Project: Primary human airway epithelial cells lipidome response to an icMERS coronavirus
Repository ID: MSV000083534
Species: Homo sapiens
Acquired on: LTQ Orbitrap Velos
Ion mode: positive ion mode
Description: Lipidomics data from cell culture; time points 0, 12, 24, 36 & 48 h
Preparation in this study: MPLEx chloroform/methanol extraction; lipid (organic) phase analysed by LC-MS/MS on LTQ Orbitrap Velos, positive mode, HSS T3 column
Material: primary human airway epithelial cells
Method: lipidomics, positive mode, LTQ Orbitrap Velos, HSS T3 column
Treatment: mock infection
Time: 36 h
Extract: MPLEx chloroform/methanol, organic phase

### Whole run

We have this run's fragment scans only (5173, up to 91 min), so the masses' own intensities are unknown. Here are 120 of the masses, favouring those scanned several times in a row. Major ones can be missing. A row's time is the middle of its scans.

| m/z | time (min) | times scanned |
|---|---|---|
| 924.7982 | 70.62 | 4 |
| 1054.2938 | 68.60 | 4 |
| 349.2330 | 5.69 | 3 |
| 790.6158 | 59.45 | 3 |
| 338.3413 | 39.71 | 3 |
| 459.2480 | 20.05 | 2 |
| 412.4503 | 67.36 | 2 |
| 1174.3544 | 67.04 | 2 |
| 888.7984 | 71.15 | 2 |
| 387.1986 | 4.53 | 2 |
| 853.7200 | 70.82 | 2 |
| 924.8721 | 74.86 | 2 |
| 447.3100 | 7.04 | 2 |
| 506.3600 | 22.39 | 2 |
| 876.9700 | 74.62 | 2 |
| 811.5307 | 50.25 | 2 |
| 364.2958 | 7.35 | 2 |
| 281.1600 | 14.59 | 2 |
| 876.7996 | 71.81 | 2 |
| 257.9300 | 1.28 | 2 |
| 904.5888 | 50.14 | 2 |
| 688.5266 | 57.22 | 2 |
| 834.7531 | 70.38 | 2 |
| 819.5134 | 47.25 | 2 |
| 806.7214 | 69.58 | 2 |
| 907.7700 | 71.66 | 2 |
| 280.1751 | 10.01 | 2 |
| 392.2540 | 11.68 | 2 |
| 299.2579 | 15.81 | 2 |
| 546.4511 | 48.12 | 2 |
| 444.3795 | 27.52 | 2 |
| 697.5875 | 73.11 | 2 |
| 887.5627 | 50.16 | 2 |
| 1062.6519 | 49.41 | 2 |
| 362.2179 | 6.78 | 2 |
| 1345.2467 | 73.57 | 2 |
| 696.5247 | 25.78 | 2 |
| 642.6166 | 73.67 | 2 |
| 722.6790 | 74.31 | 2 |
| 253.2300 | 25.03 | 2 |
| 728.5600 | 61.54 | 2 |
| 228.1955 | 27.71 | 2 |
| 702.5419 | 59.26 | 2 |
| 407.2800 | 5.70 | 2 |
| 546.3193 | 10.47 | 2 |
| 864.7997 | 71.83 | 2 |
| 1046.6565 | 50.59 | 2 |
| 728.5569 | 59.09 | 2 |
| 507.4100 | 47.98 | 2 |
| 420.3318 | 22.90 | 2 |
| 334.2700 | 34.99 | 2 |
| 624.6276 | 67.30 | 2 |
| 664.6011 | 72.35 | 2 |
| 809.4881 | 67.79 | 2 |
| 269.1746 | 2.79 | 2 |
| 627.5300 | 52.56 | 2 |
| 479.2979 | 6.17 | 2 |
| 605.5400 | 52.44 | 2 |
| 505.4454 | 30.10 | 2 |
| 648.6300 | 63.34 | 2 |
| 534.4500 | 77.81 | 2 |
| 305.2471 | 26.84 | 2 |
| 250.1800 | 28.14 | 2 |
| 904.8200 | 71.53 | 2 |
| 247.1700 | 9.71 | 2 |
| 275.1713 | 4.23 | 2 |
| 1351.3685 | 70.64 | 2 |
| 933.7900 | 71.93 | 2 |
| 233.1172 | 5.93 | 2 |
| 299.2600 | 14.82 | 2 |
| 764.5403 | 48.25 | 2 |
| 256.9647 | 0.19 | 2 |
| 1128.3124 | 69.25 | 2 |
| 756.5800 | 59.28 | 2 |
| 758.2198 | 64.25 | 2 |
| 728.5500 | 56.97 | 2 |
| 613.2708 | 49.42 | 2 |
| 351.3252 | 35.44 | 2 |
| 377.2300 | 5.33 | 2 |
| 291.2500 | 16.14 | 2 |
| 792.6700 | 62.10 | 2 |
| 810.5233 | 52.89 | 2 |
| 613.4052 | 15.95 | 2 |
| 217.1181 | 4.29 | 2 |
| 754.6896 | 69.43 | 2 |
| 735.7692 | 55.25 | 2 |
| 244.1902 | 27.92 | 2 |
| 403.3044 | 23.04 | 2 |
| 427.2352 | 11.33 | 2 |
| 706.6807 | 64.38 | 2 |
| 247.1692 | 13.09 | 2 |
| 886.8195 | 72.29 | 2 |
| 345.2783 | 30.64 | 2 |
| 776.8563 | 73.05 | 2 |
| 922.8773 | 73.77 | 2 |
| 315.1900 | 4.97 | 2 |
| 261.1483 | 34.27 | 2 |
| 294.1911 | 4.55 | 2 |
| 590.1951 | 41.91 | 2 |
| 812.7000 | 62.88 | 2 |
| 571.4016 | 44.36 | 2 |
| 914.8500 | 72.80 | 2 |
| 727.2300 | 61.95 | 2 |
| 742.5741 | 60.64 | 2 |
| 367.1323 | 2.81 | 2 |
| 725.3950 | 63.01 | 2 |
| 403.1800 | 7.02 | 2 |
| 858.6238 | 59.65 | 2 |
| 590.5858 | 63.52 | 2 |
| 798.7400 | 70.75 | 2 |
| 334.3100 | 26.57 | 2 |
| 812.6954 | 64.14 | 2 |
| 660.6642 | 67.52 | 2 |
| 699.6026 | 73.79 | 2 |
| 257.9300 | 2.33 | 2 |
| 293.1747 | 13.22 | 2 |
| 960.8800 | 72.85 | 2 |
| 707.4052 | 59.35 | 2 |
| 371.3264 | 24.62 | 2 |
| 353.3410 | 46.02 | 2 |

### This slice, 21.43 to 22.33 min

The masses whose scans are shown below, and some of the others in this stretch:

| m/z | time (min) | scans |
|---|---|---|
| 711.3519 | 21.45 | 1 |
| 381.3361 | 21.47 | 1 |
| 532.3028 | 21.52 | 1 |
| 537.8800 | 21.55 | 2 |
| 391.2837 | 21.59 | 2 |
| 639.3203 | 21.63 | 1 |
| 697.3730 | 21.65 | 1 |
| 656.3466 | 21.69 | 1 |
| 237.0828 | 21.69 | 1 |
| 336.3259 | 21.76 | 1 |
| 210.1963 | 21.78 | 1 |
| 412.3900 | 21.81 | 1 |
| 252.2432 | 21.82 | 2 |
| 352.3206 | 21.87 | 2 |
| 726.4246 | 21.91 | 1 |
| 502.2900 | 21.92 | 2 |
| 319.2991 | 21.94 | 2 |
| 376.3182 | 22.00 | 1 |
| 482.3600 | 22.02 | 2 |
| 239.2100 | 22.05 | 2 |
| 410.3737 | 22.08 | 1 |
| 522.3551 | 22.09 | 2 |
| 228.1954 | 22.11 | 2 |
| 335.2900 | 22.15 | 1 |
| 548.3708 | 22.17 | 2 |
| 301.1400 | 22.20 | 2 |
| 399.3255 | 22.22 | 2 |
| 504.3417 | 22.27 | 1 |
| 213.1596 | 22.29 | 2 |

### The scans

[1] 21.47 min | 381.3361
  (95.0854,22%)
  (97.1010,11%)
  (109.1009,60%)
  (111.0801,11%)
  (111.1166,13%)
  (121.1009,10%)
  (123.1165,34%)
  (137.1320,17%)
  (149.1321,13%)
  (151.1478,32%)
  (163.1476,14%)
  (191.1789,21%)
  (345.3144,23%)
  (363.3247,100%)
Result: Level 3: related to FA 22:1, with +C2H2O (+42.0106 Da). Likely C24H44O3, observed as [M+H]+. The formula is firmer than the structure.
Peak assignments:
- 95.0854 C7H11+
- 97.1010 C7H13+
- 109.1009 C8H13+
- 111.0801 C7H11O+
- 111.1166 C8H15+
- 121.1009 C9H13+
- 123.1165 C9H15+
- 137.1320 C10H17+
- 149.1321 C11H17+
- 151.1478 C11H19+
- 163.1476 C12H19+
- 191.1789 C14H23+
- 345.3144 C24H41O+ (2 H2O lost)
- 363.3247 C24H43O2+ (H2O lost)

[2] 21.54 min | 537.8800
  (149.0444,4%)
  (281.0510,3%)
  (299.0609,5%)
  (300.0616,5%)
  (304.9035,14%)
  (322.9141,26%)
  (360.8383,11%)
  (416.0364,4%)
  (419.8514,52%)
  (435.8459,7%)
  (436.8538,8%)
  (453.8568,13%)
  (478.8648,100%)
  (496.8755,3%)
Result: Reads as inorganic or metal-containing ion. Estimated probability 0.80.

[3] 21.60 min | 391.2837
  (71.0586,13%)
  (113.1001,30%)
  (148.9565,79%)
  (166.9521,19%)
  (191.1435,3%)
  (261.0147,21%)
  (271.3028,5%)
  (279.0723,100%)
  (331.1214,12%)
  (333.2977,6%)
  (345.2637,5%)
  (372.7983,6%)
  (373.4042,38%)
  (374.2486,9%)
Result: Ion formula probably C24H39O4+. Some main peaks are unassigned, so the spectrum may be mixed.

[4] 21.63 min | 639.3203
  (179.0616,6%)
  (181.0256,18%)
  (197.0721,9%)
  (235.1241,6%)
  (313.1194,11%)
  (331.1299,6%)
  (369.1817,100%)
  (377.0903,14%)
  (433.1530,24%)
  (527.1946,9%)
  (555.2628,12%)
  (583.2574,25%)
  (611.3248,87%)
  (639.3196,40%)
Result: Mass differences fit CO to 611.3248, C4H8 to 583.2574. Formula candidates: C33H53O8P2+, score 0.60. The first would be C33H52O8P2 as [M+H]+. If C33H53O8P2+: fragment formulas: 611.3248 C32H53O7P2+, 583.2574 C29H45O8P2+, 555.2628 C28H45O7P2+, 527.1946 C25H37O8P2+, 433.1530 C19H31O7P2+, 377.0903 C15H23O7P2+, 369.1817 C19H30O5P+, 313.1194 C15H22O5P+, 181.0256 C5H10O5P+.

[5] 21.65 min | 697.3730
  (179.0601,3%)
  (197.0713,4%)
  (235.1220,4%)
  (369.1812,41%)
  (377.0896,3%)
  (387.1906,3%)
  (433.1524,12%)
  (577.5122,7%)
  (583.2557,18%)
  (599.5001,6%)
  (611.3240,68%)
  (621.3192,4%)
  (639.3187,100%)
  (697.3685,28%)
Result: Formula candidates: C31H57N2O15+, score 0.10.

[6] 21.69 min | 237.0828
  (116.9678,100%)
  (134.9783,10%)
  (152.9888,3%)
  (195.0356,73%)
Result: Reads as inorganic or metal-containing ion. Estimated probability 0.93.

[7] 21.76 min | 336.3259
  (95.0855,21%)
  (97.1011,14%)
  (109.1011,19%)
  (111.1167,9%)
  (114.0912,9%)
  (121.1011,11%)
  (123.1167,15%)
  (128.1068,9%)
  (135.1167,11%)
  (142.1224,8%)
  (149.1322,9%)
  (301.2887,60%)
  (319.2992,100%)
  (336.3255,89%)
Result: Composition C22H42NO+; not identified further. Estimated probability 0.98.
Peak assignments:
- 95.0855 C7H11+
- 97.1011 C7H13+
- 109.1011 C8H13+
- 111.1167 C8H15+
- 114.0912 C6H12NO+
- 121.1011 C9H13+
- 123.1167 C9H15+
- 128.1068 C7H14NO+
- 135.1167 C10H15+
- 142.1224 C8H16NO+
- 149.1322 C11H17+
- 301.2887 C22H37+ (H2O + NH3 lost)
- 319.2992 C22H39O+ (NH3 lost)
- 336.3255 C22H42NO+ precursor

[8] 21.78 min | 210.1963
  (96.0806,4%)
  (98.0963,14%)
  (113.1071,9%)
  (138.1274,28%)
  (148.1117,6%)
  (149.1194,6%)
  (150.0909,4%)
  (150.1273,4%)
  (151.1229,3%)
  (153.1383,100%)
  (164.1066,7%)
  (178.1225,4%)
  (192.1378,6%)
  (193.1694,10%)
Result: Ion C12H24N3+, likely [M+H]+ of C12H23N3; structure open. Estimated probability 0.85.
Peak assignments:
- 98.0963 C6H12N+
- 113.1071 C6H13N2+ (C6H11N lost)
- 138.1274 C9H16N+ (C3H8N2 lost)
- 150.1273 C10H16N+ (C2H8N2 lost)
- 153.1383 C9H17N2+ (C3H7N lost)
- 193.1694 C12H21N2+ (NH3 lost)

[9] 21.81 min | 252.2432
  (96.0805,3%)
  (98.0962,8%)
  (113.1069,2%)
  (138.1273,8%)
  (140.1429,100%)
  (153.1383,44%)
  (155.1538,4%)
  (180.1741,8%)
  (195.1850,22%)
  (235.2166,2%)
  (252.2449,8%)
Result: Ion C15H30N3+, likely [M+H]+ of C15H29N3; structure open. Estimated probability 0.98.
Peak assignments:
- 98.0962 C6H12N+
- 138.1273 C9H16N+
- 140.1429 C9H18N+
- 153.1383 C9H17N2+ (C6H13N lost)
- 155.1538 C9H19N2+ (C6H11N lost)
- 180.1741 C12H22N+ (C3H8N2 lost)
- 195.1850 C12H23N2+ (C3H7N lost)
- 252.2449 C15H30N3+ precursor

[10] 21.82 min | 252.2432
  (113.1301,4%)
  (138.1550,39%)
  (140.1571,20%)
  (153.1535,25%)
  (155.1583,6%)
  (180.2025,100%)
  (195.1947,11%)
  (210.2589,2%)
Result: Composition C15H30N3+; not identified further. A better scan would help confirm this. Some main peaks are unassigned, so the spectrum may be mixed.

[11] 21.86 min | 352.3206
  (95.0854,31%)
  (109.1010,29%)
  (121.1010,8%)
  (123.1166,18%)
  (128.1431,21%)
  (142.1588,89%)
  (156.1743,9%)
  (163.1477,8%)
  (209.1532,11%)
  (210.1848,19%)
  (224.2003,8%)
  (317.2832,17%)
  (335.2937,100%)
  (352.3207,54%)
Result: Composition C22H42NO2+; not identified further. Estimated probability 0.95.
Peak assignments:
- 95.0854 C7H11+
- 109.1010 C8H13+
- 121.1010 C9H13+
- 123.1166 C9H15+
- 128.1431 C8H18N+
- 142.1588 C9H20N+
- 156.1743 C10H22N+
- 163.1477 C12H19+
- 209.1532 C13H21O2+
- 210.1848 C13H24NO+
- 224.2003 C14H26NO+
- 317.2832 C22H37O+ (H2O + NH3 lost)
- 335.2937 C22H39O2+ (NH3 lost)
- 352.3207 C22H42NO2+ precursor

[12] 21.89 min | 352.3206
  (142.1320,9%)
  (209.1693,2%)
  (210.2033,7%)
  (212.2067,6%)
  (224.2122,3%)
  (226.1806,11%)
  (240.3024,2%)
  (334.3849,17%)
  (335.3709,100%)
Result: Ion formula probably C22H42NO2+. Some main peaks are unassigned, so the spectrum may be mixed.

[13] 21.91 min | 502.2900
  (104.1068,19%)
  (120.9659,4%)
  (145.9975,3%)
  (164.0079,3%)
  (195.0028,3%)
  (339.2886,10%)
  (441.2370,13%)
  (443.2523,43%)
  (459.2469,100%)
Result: Probably LPE 18:1, C23H46NO7P, as [M+Na]+. Estimated probability 0.85.
Peak assignments:
- 104.1068 C5H14NO+
- 339.2886 C21H39O3+
- 441.2370 C21H39NaO6P+ (C2H7NO lost)
- 443.2523 C21H41NaO6P+ (C2H5NO lost)
- 459.2469 C21H41NaO7P+ (C2H5N lost)

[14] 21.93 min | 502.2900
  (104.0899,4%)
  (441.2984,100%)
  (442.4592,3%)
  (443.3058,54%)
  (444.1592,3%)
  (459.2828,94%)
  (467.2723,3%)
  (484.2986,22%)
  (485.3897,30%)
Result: Probably LPE 18:1, C23H46NO7P, as [M+Na]+. A better scan would help confirm this. Estimated probability 0.81.
Peak assignments:
- 459.2828 C22H45NaO6P+ (HNCO lost)

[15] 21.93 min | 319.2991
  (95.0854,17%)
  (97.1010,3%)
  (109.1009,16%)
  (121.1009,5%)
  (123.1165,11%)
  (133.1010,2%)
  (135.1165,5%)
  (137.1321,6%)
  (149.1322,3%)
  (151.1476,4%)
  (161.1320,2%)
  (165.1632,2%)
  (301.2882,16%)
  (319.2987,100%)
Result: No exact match. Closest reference: FA 18:2 ([M+H-H2O]+ 263.2369), shifted by +56.0626 (+C4H8). Ion formula C22H39O+. Likely change: C4H8 more (longer chain). The scaffold is a hypothesis.
Peak assignments:
- 95.0854 C7H11+
- 97.1010 C7H13+
- 109.1009 C8H13+
- 121.1009 C9H13+
- 123.1165 C9H15+
- 133.1010 C10H13+
- 135.1165 C10H15+
- 137.1321 C10H17+
- 149.1322 C11H17+
- 151.1476 C11H19+
- 161.1320 C12H17+
- 165.1632 C12H21+
- 301.2882 C22H37+ (H2O lost)
- 319.2987 C22H39O+ precursor

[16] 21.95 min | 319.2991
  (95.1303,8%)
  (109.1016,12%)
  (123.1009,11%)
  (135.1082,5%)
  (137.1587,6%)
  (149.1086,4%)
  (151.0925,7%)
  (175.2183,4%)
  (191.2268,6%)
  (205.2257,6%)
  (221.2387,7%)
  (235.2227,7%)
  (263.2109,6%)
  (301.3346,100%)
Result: Composition C22H39O+; not identified further. A better scan would help confirm this. Some main peaks are unassigned, so the spectrum may be mixed.

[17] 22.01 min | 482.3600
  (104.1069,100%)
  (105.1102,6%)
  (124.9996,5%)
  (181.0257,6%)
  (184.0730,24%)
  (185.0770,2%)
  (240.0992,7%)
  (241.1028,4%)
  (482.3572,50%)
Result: LPC O-16:0, C24H52NO6P, [M+H]+ (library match).
Peak assignments:
- 104.1069 C5H14NO+
- 124.9996 C2H6O4P+
- 181.0257 C5H10O5P+
- 184.0730 C5H15NO4P+
- 240.0992 C8H19NO5P+
- 482.3572 C24H53NO6P+ precursor

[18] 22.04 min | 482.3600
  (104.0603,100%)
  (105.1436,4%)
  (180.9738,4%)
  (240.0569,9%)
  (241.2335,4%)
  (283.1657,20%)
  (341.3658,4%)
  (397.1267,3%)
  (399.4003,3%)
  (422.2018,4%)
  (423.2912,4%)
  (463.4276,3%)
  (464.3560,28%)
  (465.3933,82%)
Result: Composition C24H53NO6P+; not identified further. A better scan would help confirm this.

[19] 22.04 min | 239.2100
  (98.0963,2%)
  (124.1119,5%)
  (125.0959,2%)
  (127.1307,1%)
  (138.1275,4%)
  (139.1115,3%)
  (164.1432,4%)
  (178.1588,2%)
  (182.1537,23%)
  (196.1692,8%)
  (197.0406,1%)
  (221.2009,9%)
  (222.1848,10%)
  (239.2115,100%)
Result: Composition C14H27N2O+; not identified further. Estimated probability 0.95.
Peak assignments:
- 98.0963 C6H12N+
- 124.1119 C8H14N+
- 125.0959 C8H13O+
- 138.1275 C9H16N+
- 139.1115 C9H15O+
- 164.1432 C11H18N+ (C3H9NO lost)
- 178.1588 C12H20N+ (C2H7NO lost)
- 182.1537 C11H20NO+ (C3H7N lost)
- 196.1692 C12H22NO+ (C2H5N lost)
- 221.2009 C14H25N2+ (H2O lost)
- 222.1848 C14H24NO+ (NH3 lost)
- 239.2115 C14H27N2O+ precursor

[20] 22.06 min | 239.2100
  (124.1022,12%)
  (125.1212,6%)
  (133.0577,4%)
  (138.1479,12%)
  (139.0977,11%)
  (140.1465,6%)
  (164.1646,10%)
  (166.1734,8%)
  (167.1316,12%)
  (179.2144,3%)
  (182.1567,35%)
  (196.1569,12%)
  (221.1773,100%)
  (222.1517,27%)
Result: Composition C14H27N2O+; not identified further. A better scan would help confirm this.

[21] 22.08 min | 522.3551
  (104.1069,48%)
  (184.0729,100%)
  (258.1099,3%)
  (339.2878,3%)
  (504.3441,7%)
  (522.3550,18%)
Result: Fragments are those of a lysophosphatidylcholine. Mass fits LPC 18:1, C26H52NO7P, as [M+H]+.
Peak assignments:
- 104.1069 C5H14NO+
- 184.0729 C5H15NO4P+
- 504.3441 C26H51NO6P+ (H2O lost)
- 522.3550 C26H53NO7P+ precursor

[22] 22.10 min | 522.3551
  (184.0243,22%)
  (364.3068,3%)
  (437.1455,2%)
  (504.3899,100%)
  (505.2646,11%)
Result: Ion formula probably C26H53NO7P+. Some main peaks are unassigned, so the spectrum may be mixed.

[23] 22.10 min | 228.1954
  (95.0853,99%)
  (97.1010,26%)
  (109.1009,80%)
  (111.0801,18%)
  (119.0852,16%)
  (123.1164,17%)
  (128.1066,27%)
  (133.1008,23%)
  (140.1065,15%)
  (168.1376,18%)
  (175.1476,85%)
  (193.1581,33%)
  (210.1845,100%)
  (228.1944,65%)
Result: Composition C13H26NO2+; not identified further. Estimated probability 1.00.
Peak assignments:
- 95.0853 C7H11+
- 97.1010 C7H13+
- 109.1009 C8H13+
- 111.0801 C7H11O+
- 119.0852 C9H11+
- 123.1164 C9H15+
- 128.1066 C7H14NO+
- 133.1008 C10H13+
- 140.1065 C8H14NO+ (C5H12O lost)
- 168.1376 C10H18NO+ (C3H8O lost)
- 175.1476 C13H19+ (2 H2O + NH3 lost)
- 193.1581 C13H21O+ (H2O + NH3 lost)
- 210.1845 C13H24NO+ (H2O lost)
- 228.1944 C13H26NO2+ precursor

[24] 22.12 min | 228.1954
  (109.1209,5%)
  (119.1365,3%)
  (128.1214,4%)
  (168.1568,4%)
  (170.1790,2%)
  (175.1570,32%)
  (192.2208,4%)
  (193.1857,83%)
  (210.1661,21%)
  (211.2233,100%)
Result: Composition C13H26NO2+; not identified further. Some main peaks are unassigned, so the spectrum may be mixed.

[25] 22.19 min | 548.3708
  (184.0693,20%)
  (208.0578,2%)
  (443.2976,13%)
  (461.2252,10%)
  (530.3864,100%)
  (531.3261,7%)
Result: Ion formula probably C28H55NO7P+. Some main peaks are unassigned, so the spectrum may be mixed.

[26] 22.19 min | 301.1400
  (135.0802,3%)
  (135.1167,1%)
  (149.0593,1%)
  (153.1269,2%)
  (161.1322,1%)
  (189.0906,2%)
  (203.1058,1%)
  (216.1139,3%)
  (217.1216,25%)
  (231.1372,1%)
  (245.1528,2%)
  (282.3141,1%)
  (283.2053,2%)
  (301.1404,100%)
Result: Ion formula probably C16H22NaO4+. This spectrum alone may not be enough to confirm it. Estimated probability 0.68.
Peak assignments:
- 135.0802 C9H11O+
- 135.1167 C10H15+
- 149.0593 C9H9O2+
- 153.1269 C10H17O+
- 161.1322 C12H17+
- 189.0906 C12H13O2+
- 203.1058 C13H15O2+ (C3H7NaO2 lost)
- 216.1139 C14H16O2+•
- 217.1216 C14H17O2+ (C2H5NaO2 lost)
- 231.1372 C15H19O2+ (CH3NaO2 lost)
- 301.1404 C16H22NaO4+ precursor
Candidates for C16H22O4 [M+Na]+, with the chance of each:
- Diisobutyl phthalate, CC(C)COC(=O)c1ccccc1C(=O)OCC(C)C: 14%
- Dibutyl terephthalate, CCCCOC(=O)c1ccc(C(=O)OCCCC)cc1: 5%
- something else: 81%

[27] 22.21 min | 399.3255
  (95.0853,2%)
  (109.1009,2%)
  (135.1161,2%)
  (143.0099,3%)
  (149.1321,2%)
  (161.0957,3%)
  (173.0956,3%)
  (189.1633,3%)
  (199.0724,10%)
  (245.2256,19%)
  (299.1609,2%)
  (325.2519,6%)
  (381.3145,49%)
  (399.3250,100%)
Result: Composition C27H43O2+; not identified further. Estimated probability 1.00.
Peak assignments:
- 95.0853 C7H11+
- 109.1009 C8H13+
- 135.1161 C10H15+
- 149.1321 C11H17+
- 161.0957 C11H13O+
- 173.0956 C12H13O+
- 189.1633 C14H21+
- 245.2256 C18H29+
- 325.2519 C23H33O+ (C4H10O lost)
- 381.3145 C27H41O+ (H2O lost)
- 399.3250 C27H43O2+ precursor

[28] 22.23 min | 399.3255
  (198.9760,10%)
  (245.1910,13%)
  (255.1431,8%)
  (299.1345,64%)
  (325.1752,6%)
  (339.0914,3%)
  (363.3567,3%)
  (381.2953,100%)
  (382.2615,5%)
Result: Composition C27H43O2+; not identified further. A better scan would help confirm this. Some main peaks are unassigned, so the spectrum may be mixed.

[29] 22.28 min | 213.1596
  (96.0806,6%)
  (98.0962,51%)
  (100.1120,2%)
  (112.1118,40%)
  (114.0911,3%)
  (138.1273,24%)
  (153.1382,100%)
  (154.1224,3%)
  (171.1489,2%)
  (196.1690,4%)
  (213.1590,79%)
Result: Ion C11H21N2O2+, likely [M+H]+ of C11H20N2O2; structure open. Estimated probability 0.90.
Peak assignments:
- 96.0806 C6H10N+
- 98.0962 C6H12N+
- 112.1118 C7H14N+
- 138.1273 C9H16N+ (C2H5NO2 lost)
- 153.1382 C9H17N2+ (C2H4O2 lost)
- 213.1590 C11H21N2O2+ precursor

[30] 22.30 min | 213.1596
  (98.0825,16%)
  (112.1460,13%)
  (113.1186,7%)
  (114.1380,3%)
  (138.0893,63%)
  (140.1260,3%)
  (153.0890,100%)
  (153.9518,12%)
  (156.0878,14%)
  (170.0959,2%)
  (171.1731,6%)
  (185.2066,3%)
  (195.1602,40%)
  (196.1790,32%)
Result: Composition C11H21N2O2+; not identified further. A better scan would help confirm this. Some main peaks are unassigned, so the spectrum may be mixed.

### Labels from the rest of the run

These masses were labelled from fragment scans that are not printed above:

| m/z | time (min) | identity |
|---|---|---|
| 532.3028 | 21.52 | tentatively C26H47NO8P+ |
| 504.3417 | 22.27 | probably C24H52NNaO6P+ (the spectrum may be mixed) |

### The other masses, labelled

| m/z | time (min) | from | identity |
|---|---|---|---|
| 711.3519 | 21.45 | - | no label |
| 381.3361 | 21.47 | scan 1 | probably C24H44O3 [M+H]+ |
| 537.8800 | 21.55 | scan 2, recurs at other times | probably an inorganic or metal-containing ion (perhaps background, or a peak's tail) |
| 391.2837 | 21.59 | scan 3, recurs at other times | tentatively C24H39O4+ (the spectrum may be mixed) (perhaps background, or a peak's tail) |
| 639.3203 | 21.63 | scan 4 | no label |
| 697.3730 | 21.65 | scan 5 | no label |
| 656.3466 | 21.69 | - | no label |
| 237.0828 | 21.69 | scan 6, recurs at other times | probably an inorganic or metal-containing ion (perhaps background, or a peak's tail) |
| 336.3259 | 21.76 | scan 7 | C22H42NO+ |
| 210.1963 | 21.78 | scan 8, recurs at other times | probably C12H23N3 [M+H]+ (perhaps background, or a peak's tail) |
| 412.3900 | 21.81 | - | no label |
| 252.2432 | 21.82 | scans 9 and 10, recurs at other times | probably C15H29N3 [M+H]+ (perhaps background, or a peak's tail) |
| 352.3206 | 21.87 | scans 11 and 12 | C22H42NO2+ |
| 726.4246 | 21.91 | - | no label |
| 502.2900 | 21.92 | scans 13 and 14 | likely LPE 18:1, C23H46NO7P [M+Na]+ |
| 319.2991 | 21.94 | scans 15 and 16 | C22H39O+ |
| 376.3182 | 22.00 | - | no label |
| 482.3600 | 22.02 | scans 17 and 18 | putatively LPC O-16:0, C24H52NO6P [M+H]+ |
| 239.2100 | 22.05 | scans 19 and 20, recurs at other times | C14H27N2O+ (perhaps background, or a peak's tail) |
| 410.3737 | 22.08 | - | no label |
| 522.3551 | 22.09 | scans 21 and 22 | LPC 18:1, C26H52NO7P [M+H]+ |
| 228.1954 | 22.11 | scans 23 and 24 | C13H26NO2+ |
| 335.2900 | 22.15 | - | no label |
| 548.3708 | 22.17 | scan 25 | tentatively C28H55NO7P+ (the spectrum may be mixed) |
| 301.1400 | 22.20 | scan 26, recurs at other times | tentatively C16H22NaO4+ (perhaps background, or a peak's tail) |
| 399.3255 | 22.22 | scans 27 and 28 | C27H43O2+ |
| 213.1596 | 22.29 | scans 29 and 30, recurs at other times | probably C11H20N2O2 [M+H]+ (perhaps background, or a peak's tail) |